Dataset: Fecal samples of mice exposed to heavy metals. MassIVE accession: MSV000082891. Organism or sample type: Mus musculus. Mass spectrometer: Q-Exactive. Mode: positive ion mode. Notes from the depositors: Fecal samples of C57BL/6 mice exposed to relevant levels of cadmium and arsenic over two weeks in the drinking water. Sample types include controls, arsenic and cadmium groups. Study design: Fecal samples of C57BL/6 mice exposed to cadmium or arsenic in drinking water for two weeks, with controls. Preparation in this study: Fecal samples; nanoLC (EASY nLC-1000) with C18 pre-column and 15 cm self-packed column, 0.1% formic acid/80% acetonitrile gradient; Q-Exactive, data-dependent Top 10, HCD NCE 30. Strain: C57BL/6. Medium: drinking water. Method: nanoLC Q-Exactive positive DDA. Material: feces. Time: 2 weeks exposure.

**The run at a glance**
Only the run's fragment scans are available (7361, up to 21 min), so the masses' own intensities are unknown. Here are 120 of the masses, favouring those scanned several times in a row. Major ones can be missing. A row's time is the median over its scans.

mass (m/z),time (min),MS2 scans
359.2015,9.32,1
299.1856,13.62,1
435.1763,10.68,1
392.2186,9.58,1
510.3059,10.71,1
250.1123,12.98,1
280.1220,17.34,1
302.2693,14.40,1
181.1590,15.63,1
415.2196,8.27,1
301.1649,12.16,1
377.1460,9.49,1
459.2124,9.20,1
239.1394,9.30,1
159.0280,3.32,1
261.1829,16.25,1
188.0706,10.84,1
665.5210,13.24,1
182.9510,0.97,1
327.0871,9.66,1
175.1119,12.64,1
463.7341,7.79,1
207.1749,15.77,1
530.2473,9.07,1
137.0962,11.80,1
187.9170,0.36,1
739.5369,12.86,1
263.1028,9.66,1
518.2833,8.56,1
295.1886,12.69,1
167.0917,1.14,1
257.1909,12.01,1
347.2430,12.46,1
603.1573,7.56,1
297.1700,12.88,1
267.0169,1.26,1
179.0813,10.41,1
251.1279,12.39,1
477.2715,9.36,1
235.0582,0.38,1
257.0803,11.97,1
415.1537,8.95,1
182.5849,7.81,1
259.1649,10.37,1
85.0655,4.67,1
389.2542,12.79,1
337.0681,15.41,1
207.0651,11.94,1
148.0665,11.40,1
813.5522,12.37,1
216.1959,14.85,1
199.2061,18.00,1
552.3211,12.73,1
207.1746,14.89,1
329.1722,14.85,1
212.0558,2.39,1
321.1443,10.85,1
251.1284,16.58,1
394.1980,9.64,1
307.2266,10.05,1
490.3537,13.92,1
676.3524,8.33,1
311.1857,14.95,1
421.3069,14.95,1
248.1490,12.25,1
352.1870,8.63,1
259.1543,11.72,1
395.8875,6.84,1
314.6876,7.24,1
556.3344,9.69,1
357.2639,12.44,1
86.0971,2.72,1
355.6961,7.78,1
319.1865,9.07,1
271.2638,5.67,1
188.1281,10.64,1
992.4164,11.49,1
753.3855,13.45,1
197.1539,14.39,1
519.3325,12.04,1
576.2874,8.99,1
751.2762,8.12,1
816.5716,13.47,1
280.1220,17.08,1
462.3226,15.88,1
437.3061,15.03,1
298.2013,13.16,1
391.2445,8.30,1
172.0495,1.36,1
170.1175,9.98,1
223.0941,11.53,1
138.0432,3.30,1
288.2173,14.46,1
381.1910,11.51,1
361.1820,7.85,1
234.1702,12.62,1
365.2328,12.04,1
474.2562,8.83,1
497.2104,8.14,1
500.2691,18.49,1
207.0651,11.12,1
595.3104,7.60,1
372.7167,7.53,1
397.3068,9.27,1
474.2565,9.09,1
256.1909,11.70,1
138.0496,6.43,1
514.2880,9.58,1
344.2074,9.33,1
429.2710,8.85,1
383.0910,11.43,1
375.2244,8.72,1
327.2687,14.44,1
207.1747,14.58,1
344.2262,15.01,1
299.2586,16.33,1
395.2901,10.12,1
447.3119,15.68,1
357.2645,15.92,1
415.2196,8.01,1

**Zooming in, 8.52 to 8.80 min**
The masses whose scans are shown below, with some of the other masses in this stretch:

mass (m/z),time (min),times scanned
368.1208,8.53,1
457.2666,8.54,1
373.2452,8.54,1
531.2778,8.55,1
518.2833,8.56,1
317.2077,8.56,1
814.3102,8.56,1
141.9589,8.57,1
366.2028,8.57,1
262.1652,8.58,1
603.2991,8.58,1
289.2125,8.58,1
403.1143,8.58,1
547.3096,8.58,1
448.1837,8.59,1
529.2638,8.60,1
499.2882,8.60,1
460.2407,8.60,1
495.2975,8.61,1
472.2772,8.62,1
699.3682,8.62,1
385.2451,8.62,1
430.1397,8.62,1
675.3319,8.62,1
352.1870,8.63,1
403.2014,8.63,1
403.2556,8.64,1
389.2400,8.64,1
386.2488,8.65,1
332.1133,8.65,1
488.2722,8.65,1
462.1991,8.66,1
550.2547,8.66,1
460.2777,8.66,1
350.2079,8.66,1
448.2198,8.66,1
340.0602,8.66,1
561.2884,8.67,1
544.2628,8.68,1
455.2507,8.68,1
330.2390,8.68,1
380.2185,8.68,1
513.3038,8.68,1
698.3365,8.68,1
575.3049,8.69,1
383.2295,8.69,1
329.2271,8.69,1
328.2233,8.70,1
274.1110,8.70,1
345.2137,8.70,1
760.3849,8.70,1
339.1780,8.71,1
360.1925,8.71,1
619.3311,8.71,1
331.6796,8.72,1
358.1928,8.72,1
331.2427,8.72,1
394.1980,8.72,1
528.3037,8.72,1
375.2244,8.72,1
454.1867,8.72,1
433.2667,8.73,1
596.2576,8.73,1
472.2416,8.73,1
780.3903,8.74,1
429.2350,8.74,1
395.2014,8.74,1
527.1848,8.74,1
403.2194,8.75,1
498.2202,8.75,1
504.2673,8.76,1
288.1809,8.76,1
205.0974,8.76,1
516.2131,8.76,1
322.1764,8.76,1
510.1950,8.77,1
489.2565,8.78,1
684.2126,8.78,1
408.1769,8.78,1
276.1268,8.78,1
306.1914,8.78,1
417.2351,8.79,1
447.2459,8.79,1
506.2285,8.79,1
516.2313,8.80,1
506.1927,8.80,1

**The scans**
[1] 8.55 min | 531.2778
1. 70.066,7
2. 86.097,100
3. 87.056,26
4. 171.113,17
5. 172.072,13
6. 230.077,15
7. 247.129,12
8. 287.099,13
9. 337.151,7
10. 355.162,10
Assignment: Likely formula C22H38N6O9 ([M+H]+, ion C22H39N6O9+). (p = 0.95).
Fragment ions:
  70.066 = C4H8N+
  86.097 = C5H12N+
  87.056 = C3H7N2O+
  171.113 = C8H15N2O2+
  172.072 = C6H10N3O3+
  230.077 = C8H12N3O5+
  247.129 = C10H19N2O5+
  287.099 = C10H15N4O6+
  355.162 = C15H23N4O6+

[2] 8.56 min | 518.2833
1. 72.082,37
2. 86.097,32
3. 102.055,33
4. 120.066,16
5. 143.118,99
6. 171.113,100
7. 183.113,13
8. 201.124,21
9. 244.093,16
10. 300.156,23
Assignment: Likely formula C22H39N5O9 ([M+H]+, ion C22H40N5O9+). (p = 0.98). Class: Carboxylic acids and derivatives.
Fragment ions:
  72.082 = C4H10N+
  86.097 = C5H12N+
  102.055 = C4H8NO2+
  120.066 = C4H10NO3+
  143.118 = C7H15N2O+
  171.113 = C8H15N2O2+
  183.113 = C9H15N2O2+
  201.124 = C9H17N2O3+
  244.093 = C9H14N3O5+
  300.156 = C13H22N3O5+

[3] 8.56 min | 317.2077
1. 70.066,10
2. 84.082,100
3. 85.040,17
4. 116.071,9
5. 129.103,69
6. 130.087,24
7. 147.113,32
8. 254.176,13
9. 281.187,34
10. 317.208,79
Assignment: Likely formula C15H28N2O5 ([M+H]+, ion C15H29N2O5+). (p = 0.99). Class: Carboxylic acids and derivatives.
Fragment ions:
  70.066 = C4H8N+
  84.082 = C5H10N+
  85.040 = C3H5N2O+
  116.071 = C5H10NO2+
  129.103 = C6H13N2O+
  130.087 = C6H12NO2+
  147.113 = C6H15N2O2+
  254.176 = C14H24NO3+ loss of CH5NO2
  281.187 = C15H25N2O3+ loss of 2 H2O
  317.208 = precursor
Candidates for C15H28N2O5 [M+H]+, with the chance of each:
  9-[[(1S)-5-amino-1-carboxypentyl]amino]-9-oxononanoic acid, NCCCCC(NC(=O)CCCCCCCC(=O)O)C(=O)O (in silico) (13%)
  9-[[(5S)-5-amino-5-carboxypentyl]amino]-9-oxononanoic acid, NC(CCCCNC(=O)CCCCCCCC(=O)O)C(=O)O (8%)
  other (79%)

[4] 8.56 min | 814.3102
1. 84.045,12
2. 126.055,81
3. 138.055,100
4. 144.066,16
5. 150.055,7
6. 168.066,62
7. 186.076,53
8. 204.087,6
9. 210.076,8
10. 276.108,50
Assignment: The ion is C32H52N3O21+. (p = 0.94). Class: Organooxygen compounds.
Fragment ions:
  84.045 = C4H6NO+
  126.055 = C6H8NO2+
  138.055 = C7H8NO2+
  144.066 = C6H10NO3+
  150.055 = C8H8NO2+
  168.066 = C8H10NO3+
  186.076 = C8H12NO4+
  204.087 = C8H14NO5+
  210.076 = C10H12NO4+
  276.108 = C11H18NO7+

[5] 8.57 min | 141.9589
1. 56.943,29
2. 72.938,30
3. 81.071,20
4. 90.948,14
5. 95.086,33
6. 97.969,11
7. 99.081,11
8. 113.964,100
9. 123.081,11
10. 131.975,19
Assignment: Reads as iron adduct ion (FeC3H4NO2+). (p = 0.97)

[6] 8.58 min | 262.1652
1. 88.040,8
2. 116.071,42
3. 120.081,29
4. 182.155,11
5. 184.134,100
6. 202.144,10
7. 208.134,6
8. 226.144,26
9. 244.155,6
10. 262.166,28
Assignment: The ion is C12H24NO5+. (p = 1.00).
Fragment ions:
  88.040 = C3H6NO2+
  116.071 = C5H10NO2+
  120.081 = C8H10N+
  182.155 = C11H20NO+ loss of CH4O4
  184.134 = C10H18NO2+ loss of C2H6O3
  202.144 = C10H20NO3+ loss of C2H4O2
  208.134 = C12H18NO2+ loss of 3 H2O
  226.144 = C12H20NO3+ loss of 2 H2O
  244.155 = C12H22NO4+ loss of H2O
  262.166 = precursor

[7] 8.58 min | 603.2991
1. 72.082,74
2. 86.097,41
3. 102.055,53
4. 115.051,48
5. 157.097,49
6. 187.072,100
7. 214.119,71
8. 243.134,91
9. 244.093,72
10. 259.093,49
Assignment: Likely formula C25H42N6O11 ([M+H]+, ion C25H43N6O11+). (p = 0.98). Class: Polypeptides.
Fragment ions:
  72.082 = C4H10N+
  86.097 = C5H12N+
  102.055 = C4H8NO2+
  115.051 = C4H7N2O2+
  157.097 = C7H13N2O2+
  187.072 = C7H11N2O4+
  214.119 = C9H16N3O3+
  243.134 = C11H19N2O4+
  244.093 = C9H14N3O5+
  259.093 = C10H15N2O6+

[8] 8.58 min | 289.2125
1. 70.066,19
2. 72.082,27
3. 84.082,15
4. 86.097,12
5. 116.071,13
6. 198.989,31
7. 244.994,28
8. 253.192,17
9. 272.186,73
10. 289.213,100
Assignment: The ion is C14H29N2O4+. (p = 1.00).
Fragment ions:
  70.066 = C4H8N+
  72.082 = C4H10N+
  84.082 = C5H10N+
  86.097 = C5H12N+
  116.071 = C5H10NO2+
  253.192 = C14H25N2O2+ loss of 2 H2O
  272.186 = C14H26NO4+ loss of NH3
  289.213 = precursor

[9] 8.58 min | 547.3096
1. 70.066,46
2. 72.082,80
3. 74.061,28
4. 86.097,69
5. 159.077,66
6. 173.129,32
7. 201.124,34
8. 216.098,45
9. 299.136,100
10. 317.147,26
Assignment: Likely formula C23H42N6O9 ([M+H]+, ion C23H43N6O9+). (p = 0.98). Class: Polypeptides.
Fragment ions:
  70.066 = C4H8N+
  72.082 = C4H10N+
  74.061 = C3H8NO+
  86.097 = C5H12N+
  159.077 = C6H11N2O3+
  173.129 = C8H17N2O2+
  201.124 = C9H17N2O3+
  216.098 = C8H14N3O4+
  317.147 = C12H21N4O6+

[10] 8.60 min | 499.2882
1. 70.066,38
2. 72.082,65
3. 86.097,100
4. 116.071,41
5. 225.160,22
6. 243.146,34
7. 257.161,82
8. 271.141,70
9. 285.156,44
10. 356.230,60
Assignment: Likely formula C22H38N6O7 ([M+H]+, ion C22H39N6O7+). (p = 0.99).
Fragment ions:
  70.066 = C4H8N+
  72.082 = C4H10N+
  86.097 = C5H12N+
  116.071 = C5H10NO2+
  225.160 = C12H21N2O2+
  243.146 = C10H19N4O3+
  257.161 = C11H21N4O3+
  271.141 = C11H19N4O4+
  285.156 = C12H21N4O4+
  356.230 = C16H30N5O4+

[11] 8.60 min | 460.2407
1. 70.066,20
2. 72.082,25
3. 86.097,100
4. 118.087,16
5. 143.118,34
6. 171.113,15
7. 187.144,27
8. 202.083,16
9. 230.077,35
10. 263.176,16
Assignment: Likely formula C19H33N5O8 ([M+H]+, ion C19H34N5O8+). (p = 0.96). Class: Polypeptides.
Fragment ions:
  70.066 = C4H8N+
  72.082 = C4H10N+
  86.097 = C5H12N+
  118.087 = C5H12NO2+
  143.118 = C7H15N2O+
  171.113 = C8H15N2O2+
  187.144 = C9H19N2O2+
  202.083 = C7H12N3O4+
  230.077 = C8H12N3O5+
  263.176 = C15H23N2O2+

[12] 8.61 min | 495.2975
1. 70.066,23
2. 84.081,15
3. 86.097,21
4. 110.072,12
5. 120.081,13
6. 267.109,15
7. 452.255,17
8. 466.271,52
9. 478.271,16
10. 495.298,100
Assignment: Likely formula C28H38N4O4 ([M+H]+, ion C28H39N4O4+). (p = 0.93).
Fragment ions:
  70.066 = C4H8N+
  84.081 = C5H10N+
  86.097 = C5H12N+
  110.072 = C5H8N3+
  120.081 = C8H10N+
  267.109 = C11H15N4O4+
  452.255 = C26H34N3O4+ loss of C2H5N
  466.271 = C27H36N3O4+ loss of CH3N
  478.271 = C28H36N3O4+ loss of NH3
  495.298 = precursor
Candidates for C28H38N4O4 [M+H]+, with the chance of each:
  O=C1CC2NCCCNCCCCN(CCCN1)C(=O)CCc1ccc(O)c(c1)Oc1ccc2cc1 (in silico) (11%)
  O=C1CC(c2ccc(O)cc2)NCCCNCCCCN(C(=O)C=Cc2ccc(O)cc2)CCCN1 (4%)
  O=C1CC2NCCCNCCCCN(CCCN1)C(=O)C(Cc1ccc(O)cc1)c1cc2ccc1O (in silico) (3%)
  other (82%)

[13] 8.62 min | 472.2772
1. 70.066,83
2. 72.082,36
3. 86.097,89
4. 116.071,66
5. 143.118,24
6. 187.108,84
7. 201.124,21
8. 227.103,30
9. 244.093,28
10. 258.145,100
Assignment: Likely formula C21H37N5O7 ([M+H]+, ion C21H38N5O7+). (p = 0.74).
Fragment ions:
  70.066 = C4H8N+
  72.082 = C4H10N+
  86.097 = C5H12N+
  116.071 = C5H10NO2+
  143.118 = C7H15N2O+
  187.108 = C8H15N2O3+
  201.124 = C9H17N2O3+
  227.103 = C10H15N2O4+
  244.093 = C9H14N3O5+
  258.145 = C11H20N3O4+
Candidates for C21H37N5O7 [M+H]+, with the chance of each:
  CC(NC(=O)C(NC(=O)C(N)CO)C(C)C)C(=O)NC(C(=O)N1CCCC1C(=O)O)C(C)C (8%)
  CC(NC(=O)C(NC(=O)C(NC(=O)C(N)CO)C(C)C)C(C)C)C(=O)N1CCCC1C(=O)O (in silico) (3%)
  CC(NC(=O)C(N)CCCCNCC(=O)O)C(=O)NC(C(=O)N1CCCC1C(=O)O)C(C)C (in silico) (3%)
  other (86%)

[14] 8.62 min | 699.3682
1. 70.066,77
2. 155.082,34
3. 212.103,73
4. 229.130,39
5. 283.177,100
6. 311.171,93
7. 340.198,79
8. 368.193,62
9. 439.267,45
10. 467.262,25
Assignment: Likely formula C30H50N8O11 ([M+H]+, ion C30H51N8O11+). (p = 0.94).
Fragment ions:
  70.066 = C4H8N+
  155.082 = C7H11N2O2+
  212.103 = C9H14N3O3+

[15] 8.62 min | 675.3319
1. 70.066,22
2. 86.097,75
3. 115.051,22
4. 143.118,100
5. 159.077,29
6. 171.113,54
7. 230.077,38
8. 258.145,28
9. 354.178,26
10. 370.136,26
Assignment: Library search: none. No formula scored well. By mass alone: 159.077 C6H11N2O3+, 115.051 C4H7N2O2+, 86.097 C5H12N+, 70.066 C4H8N+. Often a marker: 86.097 (leucine or isoleucine immonium), 70.066 (proline immonium); isomers are possible.

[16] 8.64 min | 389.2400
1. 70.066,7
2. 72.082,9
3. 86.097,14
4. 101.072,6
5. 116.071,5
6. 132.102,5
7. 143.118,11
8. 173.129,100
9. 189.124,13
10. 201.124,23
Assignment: Likely formula C17H32N4O6 ([M+H]+, ion C17H33N4O6+). (p = 0.95). Class: Polypeptides.
Fragment ions:
  70.066 = C4H8N+
  72.082 = C4H10N+
  86.097 = C5H12N+
  101.072 = C4H9N2O+
  116.071 = C5H10NO2+
  132.102 = C6H14NO2+
  143.118 = C7H15N2O+
  173.129 = C8H17N2O2+
  189.124 = C8H17N2O3+
  201.124 = C9H17N2O3+

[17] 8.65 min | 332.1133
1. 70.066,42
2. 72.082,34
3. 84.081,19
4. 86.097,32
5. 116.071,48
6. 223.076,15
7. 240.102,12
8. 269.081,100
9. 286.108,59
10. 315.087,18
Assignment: Likely formula C17H17NO6 ([M+H]+, ion C17H18NO6+). (p = 0.98). Class: Carboxylic acids and derivatives.
Fragment ions:
  70.066 = C4H8N+
  72.082 = C4H10N+
  84.081 = C5H10N+
  86.097 = C5H12N+
  116.071 = C5H10NO2+
  223.076 = C15H11O2+
  240.102 = C15H14NO2+ loss of C2H4O4
  269.081 = C16H13O4+ loss of CH5NO2
  286.108 = C16H16NO4+ loss of CH2O2
  315.087 = C17H15O6+ loss of NH3
Candidates for C17H17NO6 [M+H]+, with the chance of each:
  NC(Cc1ccc(O)c(-c2cc(CC(=O)O)ccc2O)c1)C(=O)O (in silico) (15%)
  other (85%)

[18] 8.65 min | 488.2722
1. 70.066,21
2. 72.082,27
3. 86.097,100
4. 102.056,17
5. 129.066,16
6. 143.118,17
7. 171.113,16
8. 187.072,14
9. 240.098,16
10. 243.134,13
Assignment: Likely formula C21H37N5O8 ([M+H]+, ion C21H38N5O8+). (p = 0.92).
Fragment ions:
  70.066 = C4H8N+
  72.082 = C4H10N+
  86.097 = C5H12N+
  102.056 = C4H8NO2+
  129.066 = C5H9N2O2+
  143.118 = C7H15N2O+
  171.113 = C8H15N2O2+
  187.072 = C7H11N2O4+
  240.098 = C10H14N3O4+
  243.134 = C11H19N2O4+

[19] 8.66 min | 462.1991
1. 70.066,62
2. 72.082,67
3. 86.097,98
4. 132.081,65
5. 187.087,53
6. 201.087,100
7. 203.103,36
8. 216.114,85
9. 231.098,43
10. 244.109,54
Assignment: Best ion formula, uncertain: C21H28N5O7+. (p = 0.59).
Fragment ions:
  70.066 = C4H8N+
  72.082 = C4H10N+
  86.097 = C5H12N+
  132.081 = C9H10N+
  187.087 = C11H11N2O+
  201.087 = C8H13N2O4+
  203.103 = C8H15N2O4+
  216.114 = C12H14N3O+
  231.098 = C9H15N2O5+
  244.109 = C13H14N3O2+

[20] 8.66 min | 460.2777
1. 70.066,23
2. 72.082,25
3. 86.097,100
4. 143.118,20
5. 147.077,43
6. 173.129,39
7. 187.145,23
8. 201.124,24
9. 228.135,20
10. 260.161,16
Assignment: Likely formula C20H37N5O7 ([M+H]+, ion C20H38N5O7+). (p = 0.95).
Fragment ions:
  70.066 = C4H8N+
  72.082 = C4H10N+
  86.097 = C5H12N+
  143.118 = C7H15N2O+
  147.077 = C5H11N2O3+
  173.129 = C8H17N2O2+
  187.145 = C9H19N2O2+
  201.124 = C9H17N2O3+
  228.135 = C10H18N3O3+
  260.161 = C11H22N3O4+

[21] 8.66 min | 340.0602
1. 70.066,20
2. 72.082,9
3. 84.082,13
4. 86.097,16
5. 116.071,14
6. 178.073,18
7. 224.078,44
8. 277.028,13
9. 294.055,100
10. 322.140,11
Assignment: Best ion formula, uncertain: C13H14N3O6S+. (p = 0.76).
Fragment ions:
  70.066 = C4H8N+
  84.082 = C5H10N+
  116.071 = C5H10NO2+
  277.028 = C12H9N2O4S+ loss of CH5NO2
  294.055 = C12H12N3O4S+ loss of CH2O2

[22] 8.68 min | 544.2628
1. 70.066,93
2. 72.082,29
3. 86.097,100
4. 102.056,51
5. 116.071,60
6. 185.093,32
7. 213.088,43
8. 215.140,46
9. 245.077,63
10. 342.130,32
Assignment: Best ion formula, uncertain: C23H38N5O10+. (p = 0.57).
Fragment ions:
  70.066 = C4H8N+
  72.082 = C4H10N+
  86.097 = C5H12N+
  102.056 = C4H8NO2+
  116.071 = C5H10NO2+
  185.093 = C8H13N2O3+
  213.088 = C9H13N2O4+
  215.140 = C10H19N2O3+
  245.077 = C9H13N2O6+
  342.130 = C14H20N3O7+

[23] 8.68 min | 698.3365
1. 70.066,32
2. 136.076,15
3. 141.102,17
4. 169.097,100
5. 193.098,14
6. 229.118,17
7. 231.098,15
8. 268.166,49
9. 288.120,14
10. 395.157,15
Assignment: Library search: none. No formula scored well. By mass alone: 70.066 C4H8N+. Often a marker: 70.066 (proline immonium); isomers are possible.

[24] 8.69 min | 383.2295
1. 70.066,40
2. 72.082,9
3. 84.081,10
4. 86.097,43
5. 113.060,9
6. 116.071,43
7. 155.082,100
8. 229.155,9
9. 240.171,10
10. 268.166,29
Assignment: Likely formula C18H30N4O5 ([M+H]+, ion C18H31N4O5+). (p = 0.94). Class: Polypeptides.
Fragment ions:
  70.066 = C4H8N+
  72.082 = C4H10N+
  84.081 = C5H10N+
  86.097 = C5H12N+
  113.060 = C6H9O2+
  116.071 = C5H10NO2+
  155.082 = C7H11N2O2+
  229.155 = C11H21N2O3+
  240.171 = C12H22N3O2+
  268.166 = C13H22N3O3+

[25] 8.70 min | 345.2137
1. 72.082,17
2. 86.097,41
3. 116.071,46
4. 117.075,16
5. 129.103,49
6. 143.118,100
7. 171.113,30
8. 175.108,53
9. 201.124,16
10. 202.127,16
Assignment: Likely formula C15H28N4O5 ([M+H]+, ion C15H29N4O5+). (p = 0.96). Class: Polypeptides.
Fragment ions:
  72.082 = C4H10N+
  86.097 = C5H12N+
  116.071 = C5H10NO2+
  129.103 = C6H13N2O+
  143.118 = C7H15N2O+
  171.113 = C8H15N2O2+
  175.108 = C7H15N2O3+
  201.124 = C9H17N2O3+
Candidates for C15H28N4O5 [M+H]+, with the chance of each:
  CCC(C)C(NC(=O)CN)C(=O)NCC(=O)NC(C(=O)O)C(C)C (in silico) (6%)
  CC(C)CC(NC(=O)CN)C(=O)NCC(=O)NC(C(=O)O)C(C)C (in silico) (6%)
  other (88%)

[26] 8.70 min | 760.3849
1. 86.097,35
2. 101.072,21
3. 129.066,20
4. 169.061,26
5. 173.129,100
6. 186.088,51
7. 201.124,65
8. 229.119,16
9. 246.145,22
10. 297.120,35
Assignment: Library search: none. No formula scored well. By mass alone: 169.061 C7H9N2O3+, 129.066 C5H9N2O2+, 101.072 C4H9N2O+, 86.097 C5H12N+. Often a marker: 86.097 (leucine or isoleucine immonium); isomers are possible.

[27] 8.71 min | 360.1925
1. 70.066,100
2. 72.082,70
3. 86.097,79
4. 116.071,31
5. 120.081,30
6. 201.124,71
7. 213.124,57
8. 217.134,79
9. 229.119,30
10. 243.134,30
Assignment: Likely formula C19H25N3O4 ([M+H]+, ion C19H26N3O4+). (p = 0.85).
Fragment ions:
  70.066 = C4H8N+
  72.082 = C4H10N+
  86.097 = C5H12N+
  116.071 = C5H10NO2+
  120.081 = C8H10N+
  201.124 = C9H17N2O3+
  213.124 = C10H17N2O3+
  217.134 = C13H17N2O+
  229.119 = C10H17N2O4+
  243.134 = C11H19N2O4+
Candidates for C19H25N3O4 [M+H]+, with the chance of each:
  Pro-Phe-Pro, O=C(NC(Cc1ccccc1)C(=O)N1CCCC1C(=O)O)C1CCCN1 (49%)
  Phe-Pro-Pro, NC(Cc1ccccc1)C(=O)N1CCCC1C(=O)N1CCCC1C(=O)O (6%)
  other (45%)

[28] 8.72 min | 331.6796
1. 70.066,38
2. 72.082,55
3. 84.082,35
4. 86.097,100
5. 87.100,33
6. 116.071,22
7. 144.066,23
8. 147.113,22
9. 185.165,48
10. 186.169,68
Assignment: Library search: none. No formula scored well. By mass alone: 116.071 C5H10NO2+, 86.097 C5H12N+, 84.082 C5H10N+, 72.082 C4H10N+, 70.066 C4H8N+. Often a marker: 86.097 (leucine or isoleucine immonium), 84.082 (lysine or pipecolate immonium), 70.066 (proline immonium); isomers are possible.

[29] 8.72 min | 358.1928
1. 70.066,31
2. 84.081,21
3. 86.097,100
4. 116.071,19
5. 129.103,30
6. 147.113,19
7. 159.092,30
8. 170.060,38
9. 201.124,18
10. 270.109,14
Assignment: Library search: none. No formula scored well. By mass alone: 159.092 C10H11N2+, 147.113 C6H15N2O2+, 116.071 C5H10NO2+, 86.097 C5H12N+, 84.081 C5H10N+, 70.066 C4H8N+. Often a marker: 159.092 (tryptophan immonium), 86.097 (leucine or isoleucine immonium), 84.081 (lysine or pipecolate immonium); isomers are possible.

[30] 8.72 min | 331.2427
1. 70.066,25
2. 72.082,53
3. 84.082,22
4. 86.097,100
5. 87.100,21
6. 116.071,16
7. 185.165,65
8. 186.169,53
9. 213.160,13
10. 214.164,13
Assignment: Tentatively Val-Val-Ile, CCC(C)C(NC(=O)C(NC(=O)C(N)C(C)C)C(C)C)C(=O)O or a related isomer (C16H31N3O4, [M+H]+). The selected precursor is its M+1 isotope peak. (p = 0.51)

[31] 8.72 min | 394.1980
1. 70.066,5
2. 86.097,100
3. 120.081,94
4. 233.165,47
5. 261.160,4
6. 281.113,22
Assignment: Tentatively Ile-Phe-Asp, CCC(C)C(N)C(=O)NC(Cc1ccccc1)C(=O)NC(CC(=O)O)C(=O)O or a related isomer (C19H27N3O6, [M+H]+). (p = 0.52). Class: Carboxylic acids and derivatives.
Fragment ions:
  70.066 = C4H8N+
  86.097 = C5H12N+
  120.081 = C8H10N+
  233.165 = C14H21N2O+
  261.160 = C15H21N2O2+
  281.113 = C13H17N2O5+

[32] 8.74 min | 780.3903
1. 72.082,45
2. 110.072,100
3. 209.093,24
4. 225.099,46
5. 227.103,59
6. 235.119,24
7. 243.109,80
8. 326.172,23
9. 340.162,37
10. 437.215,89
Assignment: Best ion formula, uncertain: C34H54N9O12+. (p = 0.69).
Fragment ions:
  72.082 = C4H10N+
  110.072 = C5H8N3+
  209.093 = C10H13N2O3+
  227.103 = C10H15N2O4+
  326.172 = C15H24N3O5+
Candidates for C34H53N9O12 [M+H]+, with the chance of each:
  CC(=O)NC(C(=O)NC(C(=O)NC(C(=O)N1CCCC1C(=O)N1CCCC1C(=O)NC(Cc1cnc[nH]1)C(=O)NC(CO)C(=O)O)C(C)C)C(C)O)C(C)O (in silico) (16%)
  other (84%)

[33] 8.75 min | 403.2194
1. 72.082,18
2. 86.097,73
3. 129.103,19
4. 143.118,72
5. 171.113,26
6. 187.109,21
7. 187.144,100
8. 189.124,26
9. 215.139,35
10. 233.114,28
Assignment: Likely formula C17H30N4O7 ([M+H]+, ion C17H31N4O7+). This scan alone may not settle the call. (p = 0.88).
Fragment ions:
  72.082 = C4H10N+
  86.097 = C5H12N+
  129.103 = C6H13N2O+
  143.118 = C7H15N2O+
  171.113 = C8H15N2O2+
  187.109 = C8H15N2O3+
  187.144 = C9H19N2O2+
  189.124 = C8H17N2O3+
  215.139 = C10H19N2O3+
  233.114 = C9H17N2O5+

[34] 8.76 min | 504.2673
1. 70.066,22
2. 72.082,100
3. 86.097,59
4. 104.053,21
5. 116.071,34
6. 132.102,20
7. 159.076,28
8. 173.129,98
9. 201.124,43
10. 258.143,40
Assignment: Likely formula C21H37N5O9 ([M+H]+, ion C21H38N5O9+). (p = 0.90).
Fragment ions:
  70.066 = C4H8N+
  72.082 = C4H10N+
  86.097 = C5H12N+
  116.071 = C5H10NO2+
  132.102 = C6H14NO2+
  159.076 = C6H11N2O3+
  173.129 = C8H17N2O2+
  201.124 = C9H17N2O3+
  258.143 = C6H20N5O6+

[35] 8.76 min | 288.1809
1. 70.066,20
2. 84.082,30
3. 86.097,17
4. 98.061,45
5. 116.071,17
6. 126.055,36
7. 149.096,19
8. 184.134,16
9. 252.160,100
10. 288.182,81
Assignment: Likely formula C14H25NO5 ([M+H]+, ion C14H26NO5+). (p = 0.87).
Fragment ions:
  70.066 = C4H8N+
  84.082 = C5H10N+
  86.097 = C5H12N+
  98.061 = C5H8NO+
  116.071 = C5H10NO2+
  126.055 = C6H8NO2+
  149.096 = C10H13O+
  184.134 = C10H18NO2+
  252.160 = C14H22NO3+ loss of 2 H2O
  288.182 = precursor

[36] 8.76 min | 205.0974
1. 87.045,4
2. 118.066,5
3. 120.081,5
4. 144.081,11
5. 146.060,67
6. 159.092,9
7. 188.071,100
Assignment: Tryptophan, C11H12N2O2, [M+H]+, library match (level 2). SMILES O=C(O)C(N)Cc1c[nH]c2ccccc12 Ambiguous: O=C(O)CNCc1c[nH]c2ccccc12 fits too. (Organoheterocyclic compounds / Indoles and derivatives).
Fragment ions:
  118.066 = C8H8N+ loss of C3H5NO2
  144.081 = C10H10N+ loss of CH3NO2
  146.060 = C9H8NO+ loss of C2H5NO
  159.092 = C10H11N2+ loss of CH2O2
  188.071 = C11H10NO2+ loss of NH3

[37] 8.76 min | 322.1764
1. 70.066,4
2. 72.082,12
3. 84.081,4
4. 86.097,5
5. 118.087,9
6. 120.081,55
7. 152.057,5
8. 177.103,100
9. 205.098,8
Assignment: Likely formula C16H23N3O4 ([M+H]+, ion C16H24N3O4+). (p = 0.99). Class: Carboxylic acids and derivatives.
Fragment ions:
  70.066 = C4H8N+
  72.082 = C4H10N+
  84.081 = C5H10N+
  86.097 = C5H12N+
  118.087 = C5H12NO2+
  120.081 = C8H10N+
  177.103 = C10H13N2O+
  205.098 = C11H13N2O2+
Candidates for C16H23N3O4 [M+H]+, with the chance of each:
  Gly-Phe-Val, CC(C)C(NC(=O)C(Cc1ccccc1)NC(=O)CN)C(=O)O (58%)
  other (42%)

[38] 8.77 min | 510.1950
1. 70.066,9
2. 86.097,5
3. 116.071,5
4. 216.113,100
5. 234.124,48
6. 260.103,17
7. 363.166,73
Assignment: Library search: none. Tentative formulas, best first: C19H32N3O13+ 0.14. By mass alone: 70.066 C4H8N+.

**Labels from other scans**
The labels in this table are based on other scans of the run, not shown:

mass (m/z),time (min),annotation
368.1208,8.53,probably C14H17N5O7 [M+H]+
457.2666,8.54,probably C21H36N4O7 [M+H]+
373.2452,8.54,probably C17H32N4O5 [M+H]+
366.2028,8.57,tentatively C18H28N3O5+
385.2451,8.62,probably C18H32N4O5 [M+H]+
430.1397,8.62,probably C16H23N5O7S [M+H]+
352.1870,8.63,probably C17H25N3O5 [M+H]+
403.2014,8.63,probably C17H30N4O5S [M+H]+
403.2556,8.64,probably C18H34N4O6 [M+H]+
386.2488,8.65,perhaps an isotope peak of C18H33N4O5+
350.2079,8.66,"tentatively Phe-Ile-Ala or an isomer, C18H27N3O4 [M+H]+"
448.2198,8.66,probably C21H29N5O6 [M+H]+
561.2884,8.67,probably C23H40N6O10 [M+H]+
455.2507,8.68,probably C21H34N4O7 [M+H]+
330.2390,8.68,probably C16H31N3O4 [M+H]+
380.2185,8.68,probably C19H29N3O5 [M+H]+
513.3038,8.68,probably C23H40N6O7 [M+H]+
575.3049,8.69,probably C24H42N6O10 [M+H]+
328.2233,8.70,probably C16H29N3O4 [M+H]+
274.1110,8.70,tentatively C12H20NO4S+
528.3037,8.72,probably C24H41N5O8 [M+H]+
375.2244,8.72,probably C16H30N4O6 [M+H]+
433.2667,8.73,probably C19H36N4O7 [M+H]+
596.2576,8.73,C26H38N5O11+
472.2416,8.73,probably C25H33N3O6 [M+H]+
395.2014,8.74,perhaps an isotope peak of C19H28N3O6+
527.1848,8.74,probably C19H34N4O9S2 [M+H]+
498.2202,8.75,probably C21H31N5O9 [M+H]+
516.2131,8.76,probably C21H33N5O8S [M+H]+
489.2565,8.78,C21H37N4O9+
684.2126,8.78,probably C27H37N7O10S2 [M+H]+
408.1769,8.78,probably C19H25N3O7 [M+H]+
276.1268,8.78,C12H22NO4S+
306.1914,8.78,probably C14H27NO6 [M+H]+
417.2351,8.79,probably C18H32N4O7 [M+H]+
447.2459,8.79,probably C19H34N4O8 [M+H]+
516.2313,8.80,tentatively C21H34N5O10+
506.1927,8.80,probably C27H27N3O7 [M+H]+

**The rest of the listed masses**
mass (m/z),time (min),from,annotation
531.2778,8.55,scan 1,probably C22H38N6O9 [M+H]+
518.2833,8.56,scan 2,probably C22H39N5O9 [M+H]+
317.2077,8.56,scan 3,probably C15H28N2O5 [M+H]+
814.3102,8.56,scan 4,C32H52N3O21+
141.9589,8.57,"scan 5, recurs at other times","probably an iron adduct ion (perhaps background, or a peak's tail)"
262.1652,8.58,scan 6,C12H24NO5+
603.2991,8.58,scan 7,probably C25H42N6O11 [M+H]+
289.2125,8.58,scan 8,C14H29N2O4+
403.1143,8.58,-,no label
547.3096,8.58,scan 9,probably C23H42N6O9 [M+H]+
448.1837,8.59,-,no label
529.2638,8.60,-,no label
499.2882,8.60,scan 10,probably C22H38N6O7 [M+H]+
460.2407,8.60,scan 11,probably C19H33N5O8 [M+H]+
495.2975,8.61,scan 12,probably C28H38N4O4 [M+H]+
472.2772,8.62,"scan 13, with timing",probably [M+NH4]+ of the molecule that gives 455.2507 (C21H34N4O7)
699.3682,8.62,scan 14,probably C30H50N8O11 [M+H]+
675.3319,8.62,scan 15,no label
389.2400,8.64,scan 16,probably C17H32N4O6 [M+H]+
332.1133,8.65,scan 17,probably C17H17NO6 [M+H]+
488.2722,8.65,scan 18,probably C21H37N5O8 [M+H]+
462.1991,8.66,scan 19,tentatively C21H28N5O7+
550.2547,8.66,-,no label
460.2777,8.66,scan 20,probably C20H37N5O7 [M+H]+
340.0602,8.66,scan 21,tentatively C13H14N3O6S+
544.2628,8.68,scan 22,tentatively C23H38N5O10+
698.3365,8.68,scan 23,no label
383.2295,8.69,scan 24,probably C18H30N4O5 [M+H]+
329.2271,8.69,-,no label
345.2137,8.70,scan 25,probably C15H28N4O5 [M+H]+
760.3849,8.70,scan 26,no label
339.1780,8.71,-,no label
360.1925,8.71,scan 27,probably C19H25N3O4 [M+H]+
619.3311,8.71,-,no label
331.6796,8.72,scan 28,no label
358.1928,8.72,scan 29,no label
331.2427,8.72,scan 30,perhaps an isotope peak of C16H32N3O4+
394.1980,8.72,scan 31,"tentatively Ile-Phe-Asp or an isomer, C19H27N3O6 [M+H]+"
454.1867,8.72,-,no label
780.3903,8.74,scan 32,tentatively C34H54N9O12+
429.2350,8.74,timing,probably [M+H-H2O]+ of the molecule that gives 447.2459 (C19H34N4O8)
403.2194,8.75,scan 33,probably C17H30N4O7 [M+H]+
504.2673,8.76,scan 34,probably C21H37N5O9 [M+H]+
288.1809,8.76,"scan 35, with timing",probably [M+H-H2O]+ of the molecule that gives 306.1914 (C14H27NO6)
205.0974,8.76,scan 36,"putatively Tryptophan or an isomer, C11H12N2O2 [M+H]+"
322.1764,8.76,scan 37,probably C16H23N3O4 [M+H]+
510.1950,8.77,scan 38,no label
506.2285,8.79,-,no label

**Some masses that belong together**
- At 8.68 min, 2 masses probably come from one molecule, C21H34N4O7: 455.2507 [M+H]+ and 472.2772 [M+NH4]+.
- At 8.78 min, 2 masses probably come from one molecule, C14H27NO6: 306.1914 [M+H]+ and 288.1809 [M+H-H2O]+.
- At 8.79 min, 2 masses probably come from one molecule, C19H34N4O8: 447.2459 [M+H]+ and 429.2350 [M+H-H2O]+.